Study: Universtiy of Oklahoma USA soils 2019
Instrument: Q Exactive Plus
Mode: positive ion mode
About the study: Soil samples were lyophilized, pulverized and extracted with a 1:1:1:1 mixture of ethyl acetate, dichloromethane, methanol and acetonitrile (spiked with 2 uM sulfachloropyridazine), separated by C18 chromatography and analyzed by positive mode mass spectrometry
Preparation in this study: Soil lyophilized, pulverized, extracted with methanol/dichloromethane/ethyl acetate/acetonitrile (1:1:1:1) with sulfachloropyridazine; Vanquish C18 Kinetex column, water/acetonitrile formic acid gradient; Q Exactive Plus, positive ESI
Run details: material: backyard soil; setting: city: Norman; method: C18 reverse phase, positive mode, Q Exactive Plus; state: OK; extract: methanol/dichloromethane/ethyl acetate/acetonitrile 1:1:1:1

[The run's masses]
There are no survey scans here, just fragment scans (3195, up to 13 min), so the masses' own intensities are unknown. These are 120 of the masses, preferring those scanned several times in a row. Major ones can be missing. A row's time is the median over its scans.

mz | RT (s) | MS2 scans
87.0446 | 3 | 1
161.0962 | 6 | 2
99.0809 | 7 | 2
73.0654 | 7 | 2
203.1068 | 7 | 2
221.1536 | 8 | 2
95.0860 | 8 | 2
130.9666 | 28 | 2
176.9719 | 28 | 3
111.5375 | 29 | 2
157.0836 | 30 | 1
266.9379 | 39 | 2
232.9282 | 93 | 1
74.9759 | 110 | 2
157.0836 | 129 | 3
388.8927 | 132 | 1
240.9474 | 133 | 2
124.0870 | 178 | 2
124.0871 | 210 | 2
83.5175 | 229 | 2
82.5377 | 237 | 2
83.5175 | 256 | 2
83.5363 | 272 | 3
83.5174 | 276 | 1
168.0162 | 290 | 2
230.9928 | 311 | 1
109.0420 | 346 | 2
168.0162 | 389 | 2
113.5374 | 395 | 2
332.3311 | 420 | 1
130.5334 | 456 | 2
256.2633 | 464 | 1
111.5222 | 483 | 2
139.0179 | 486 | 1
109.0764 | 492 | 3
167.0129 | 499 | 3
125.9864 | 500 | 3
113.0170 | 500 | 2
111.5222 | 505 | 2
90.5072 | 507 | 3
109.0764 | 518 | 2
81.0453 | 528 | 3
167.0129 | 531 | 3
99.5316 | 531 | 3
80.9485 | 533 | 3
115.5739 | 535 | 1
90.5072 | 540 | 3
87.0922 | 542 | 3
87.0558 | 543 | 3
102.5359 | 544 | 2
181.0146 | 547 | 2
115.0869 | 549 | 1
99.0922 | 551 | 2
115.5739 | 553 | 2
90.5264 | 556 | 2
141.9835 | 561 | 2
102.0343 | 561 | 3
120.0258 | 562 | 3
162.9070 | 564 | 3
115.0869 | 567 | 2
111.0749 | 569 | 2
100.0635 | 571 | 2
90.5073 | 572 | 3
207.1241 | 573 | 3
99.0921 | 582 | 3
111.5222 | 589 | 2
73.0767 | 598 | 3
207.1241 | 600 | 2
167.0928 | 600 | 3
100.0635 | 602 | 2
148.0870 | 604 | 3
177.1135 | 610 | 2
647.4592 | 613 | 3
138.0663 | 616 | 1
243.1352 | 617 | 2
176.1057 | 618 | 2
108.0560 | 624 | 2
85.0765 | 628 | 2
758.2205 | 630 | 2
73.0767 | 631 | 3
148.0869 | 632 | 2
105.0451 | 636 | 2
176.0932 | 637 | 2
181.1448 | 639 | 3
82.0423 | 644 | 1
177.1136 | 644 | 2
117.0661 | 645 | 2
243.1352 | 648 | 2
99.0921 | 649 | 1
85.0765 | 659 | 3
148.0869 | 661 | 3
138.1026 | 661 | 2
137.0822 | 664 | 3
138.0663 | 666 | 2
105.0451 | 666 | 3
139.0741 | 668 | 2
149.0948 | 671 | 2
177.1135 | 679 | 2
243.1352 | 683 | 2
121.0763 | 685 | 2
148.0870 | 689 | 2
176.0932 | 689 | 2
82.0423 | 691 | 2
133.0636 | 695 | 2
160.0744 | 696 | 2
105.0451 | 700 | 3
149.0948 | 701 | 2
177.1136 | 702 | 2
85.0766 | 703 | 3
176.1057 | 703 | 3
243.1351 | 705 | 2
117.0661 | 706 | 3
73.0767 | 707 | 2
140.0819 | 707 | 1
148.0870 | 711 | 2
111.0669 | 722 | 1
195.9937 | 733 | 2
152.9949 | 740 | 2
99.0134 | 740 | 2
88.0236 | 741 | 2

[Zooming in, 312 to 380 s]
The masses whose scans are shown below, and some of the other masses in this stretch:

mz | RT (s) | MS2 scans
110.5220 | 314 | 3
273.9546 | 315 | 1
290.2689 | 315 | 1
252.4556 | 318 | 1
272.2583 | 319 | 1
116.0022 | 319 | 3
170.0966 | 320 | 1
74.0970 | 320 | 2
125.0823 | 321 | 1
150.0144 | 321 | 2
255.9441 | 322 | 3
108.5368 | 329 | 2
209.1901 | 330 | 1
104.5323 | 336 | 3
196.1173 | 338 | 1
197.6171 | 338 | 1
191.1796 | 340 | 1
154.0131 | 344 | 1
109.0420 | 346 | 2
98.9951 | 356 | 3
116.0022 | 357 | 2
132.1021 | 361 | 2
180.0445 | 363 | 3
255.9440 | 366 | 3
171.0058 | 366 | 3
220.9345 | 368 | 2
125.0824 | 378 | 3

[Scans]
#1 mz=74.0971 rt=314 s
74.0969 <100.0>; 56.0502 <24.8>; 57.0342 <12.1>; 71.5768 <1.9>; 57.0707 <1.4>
Ion formula probably C4H12N+.

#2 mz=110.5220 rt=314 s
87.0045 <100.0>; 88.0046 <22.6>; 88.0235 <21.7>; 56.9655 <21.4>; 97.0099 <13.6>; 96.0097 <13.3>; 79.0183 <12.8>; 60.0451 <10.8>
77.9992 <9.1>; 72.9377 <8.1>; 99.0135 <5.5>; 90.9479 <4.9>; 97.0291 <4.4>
No confident formula. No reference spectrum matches.

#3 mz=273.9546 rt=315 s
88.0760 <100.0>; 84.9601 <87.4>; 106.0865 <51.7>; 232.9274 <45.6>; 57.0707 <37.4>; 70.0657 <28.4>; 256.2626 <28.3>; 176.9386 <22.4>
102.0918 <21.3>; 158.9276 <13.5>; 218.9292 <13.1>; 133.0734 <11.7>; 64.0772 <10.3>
Low-mass fragments fit 70.0657 C4H8N+, 57.0707 C4H9+. Possible markers: 70.0657 (proline immonium). No confident formula. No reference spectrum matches.

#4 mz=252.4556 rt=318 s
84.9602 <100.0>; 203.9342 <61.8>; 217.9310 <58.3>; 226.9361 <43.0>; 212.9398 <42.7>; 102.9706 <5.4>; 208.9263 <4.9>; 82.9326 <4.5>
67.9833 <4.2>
Likely inorganic or metal-containing ion.

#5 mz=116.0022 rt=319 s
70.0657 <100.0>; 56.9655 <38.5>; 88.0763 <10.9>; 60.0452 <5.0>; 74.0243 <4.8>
No confident formula. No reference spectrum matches.

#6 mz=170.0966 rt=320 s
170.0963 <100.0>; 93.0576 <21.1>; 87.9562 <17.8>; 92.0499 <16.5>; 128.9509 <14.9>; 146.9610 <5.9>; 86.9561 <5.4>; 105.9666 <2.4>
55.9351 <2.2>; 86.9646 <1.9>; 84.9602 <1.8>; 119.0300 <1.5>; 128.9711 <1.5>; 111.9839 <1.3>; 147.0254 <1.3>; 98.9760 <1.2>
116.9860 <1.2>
Ion formula probably C12H12N+. The call may need more than this one scan.

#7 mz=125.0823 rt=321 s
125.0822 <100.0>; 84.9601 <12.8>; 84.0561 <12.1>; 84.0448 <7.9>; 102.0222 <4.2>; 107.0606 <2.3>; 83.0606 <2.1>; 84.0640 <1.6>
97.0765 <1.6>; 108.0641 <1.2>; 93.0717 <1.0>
Composition C5H9N4+; not identified further.

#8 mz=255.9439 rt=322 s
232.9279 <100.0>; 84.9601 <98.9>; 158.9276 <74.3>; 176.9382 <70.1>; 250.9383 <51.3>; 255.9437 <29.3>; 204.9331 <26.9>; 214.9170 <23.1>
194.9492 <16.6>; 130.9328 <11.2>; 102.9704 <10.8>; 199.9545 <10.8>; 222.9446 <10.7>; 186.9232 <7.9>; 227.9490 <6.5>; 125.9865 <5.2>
Likely inorganic or metal-containing ion.

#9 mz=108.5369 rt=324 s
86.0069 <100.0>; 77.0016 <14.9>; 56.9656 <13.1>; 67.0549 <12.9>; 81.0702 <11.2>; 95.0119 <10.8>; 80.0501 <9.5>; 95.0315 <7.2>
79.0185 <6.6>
No confident formula. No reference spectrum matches.

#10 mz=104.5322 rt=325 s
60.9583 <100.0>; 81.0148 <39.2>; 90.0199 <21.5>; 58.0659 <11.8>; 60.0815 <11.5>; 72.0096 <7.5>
No confident formula. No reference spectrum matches.

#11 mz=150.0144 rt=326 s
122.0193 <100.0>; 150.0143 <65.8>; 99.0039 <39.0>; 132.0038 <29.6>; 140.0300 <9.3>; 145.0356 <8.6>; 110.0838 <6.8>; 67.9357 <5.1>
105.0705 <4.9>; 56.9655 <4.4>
Precursor loses H2O to 132.0038, CO to 122.0193. No confident formula. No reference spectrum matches.

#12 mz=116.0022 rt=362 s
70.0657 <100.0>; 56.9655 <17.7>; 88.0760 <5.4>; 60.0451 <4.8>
No confident formula. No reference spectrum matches.

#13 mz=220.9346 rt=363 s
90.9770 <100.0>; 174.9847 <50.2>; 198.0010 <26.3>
Likely inorganic or metal-containing ion.

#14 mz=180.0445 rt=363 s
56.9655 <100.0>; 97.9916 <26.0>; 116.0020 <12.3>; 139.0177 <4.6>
Likely calcium adduct ion: CaC6H10N3O+.

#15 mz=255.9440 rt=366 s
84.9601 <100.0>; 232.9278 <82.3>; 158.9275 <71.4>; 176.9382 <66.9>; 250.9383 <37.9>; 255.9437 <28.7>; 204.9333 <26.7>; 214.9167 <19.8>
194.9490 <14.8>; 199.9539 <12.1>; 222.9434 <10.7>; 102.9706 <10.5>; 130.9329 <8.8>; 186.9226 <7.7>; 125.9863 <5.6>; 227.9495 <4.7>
Likely inorganic or metal-containing ion.

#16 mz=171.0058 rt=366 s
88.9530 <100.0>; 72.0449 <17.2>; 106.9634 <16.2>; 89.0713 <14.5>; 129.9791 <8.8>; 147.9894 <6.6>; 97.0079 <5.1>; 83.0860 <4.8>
Composition C8H4NaO3+; not identified further. This ion alone may not settle the call. Much of the strong signal is not assigned to this ion.

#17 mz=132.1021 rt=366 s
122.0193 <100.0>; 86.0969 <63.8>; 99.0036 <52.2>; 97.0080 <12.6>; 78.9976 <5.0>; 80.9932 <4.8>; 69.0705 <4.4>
Composition C6H14NO2+; not identified further. Much of the strong signal is not assigned to this ion.

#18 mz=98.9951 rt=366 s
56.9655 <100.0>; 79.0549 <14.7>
Likely inorganic or metal-containing ion. A better scan would help confirm this.

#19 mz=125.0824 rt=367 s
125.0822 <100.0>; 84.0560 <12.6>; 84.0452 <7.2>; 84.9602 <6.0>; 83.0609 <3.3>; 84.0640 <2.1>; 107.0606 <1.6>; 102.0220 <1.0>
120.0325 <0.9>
Composition C5H9N4+; not identified further.

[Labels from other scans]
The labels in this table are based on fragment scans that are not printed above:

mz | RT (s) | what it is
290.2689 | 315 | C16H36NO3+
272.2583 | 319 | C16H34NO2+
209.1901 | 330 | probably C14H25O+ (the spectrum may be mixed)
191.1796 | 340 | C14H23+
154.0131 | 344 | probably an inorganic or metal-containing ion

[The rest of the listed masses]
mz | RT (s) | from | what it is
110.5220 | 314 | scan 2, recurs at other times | unknown (perhaps background, or a peak's tail)
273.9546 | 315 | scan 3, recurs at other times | unknown (perhaps background, or a peak's tail)
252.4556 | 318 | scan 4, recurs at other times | probably an inorganic or metal-containing ion (perhaps background, or a peak's tail)
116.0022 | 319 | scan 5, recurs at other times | unknown (perhaps background, or a peak's tail)
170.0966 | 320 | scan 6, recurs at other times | tentatively C12H12N+ (perhaps background, or a peak's tail)
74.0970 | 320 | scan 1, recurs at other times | tentatively C4H12N+ (perhaps background, or a peak's tail)
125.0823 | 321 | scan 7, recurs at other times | probably C5H9N4+ (perhaps background, or a peak's tail)
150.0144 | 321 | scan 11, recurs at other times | unknown (perhaps background, or a peak's tail)
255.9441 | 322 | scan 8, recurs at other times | probably an inorganic or metal-containing ion (perhaps background, or a peak's tail)
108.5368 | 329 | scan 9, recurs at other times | unknown (perhaps background, or a peak's tail)
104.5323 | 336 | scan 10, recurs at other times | unknown (perhaps background, or a peak's tail)
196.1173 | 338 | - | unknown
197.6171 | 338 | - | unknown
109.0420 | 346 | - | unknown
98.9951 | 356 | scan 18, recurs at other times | probably an inorganic or metal-containing ion (perhaps background, or a peak's tail)
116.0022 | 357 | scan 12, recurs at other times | unknown (perhaps background, or a peak's tail)
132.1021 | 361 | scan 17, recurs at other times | probably C6H14NO2+ (the spectrum may be mixed) (perhaps background, or a peak's tail)
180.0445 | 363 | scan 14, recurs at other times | probably a calcium adduct ion (perhaps background, or a peak's tail)
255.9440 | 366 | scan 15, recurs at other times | probably an inorganic or metal-containing ion (perhaps background, or a peak's tail)
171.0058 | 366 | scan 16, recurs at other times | probably C8H4NaO3+ (the spectrum may be mixed) (perhaps background, or a peak's tail)
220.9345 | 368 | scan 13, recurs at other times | probably an inorganic or metal-containing ion (perhaps background, or a peak's tail)
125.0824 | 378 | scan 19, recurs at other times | probably C5H9N4+ (perhaps background, or a peak's tail)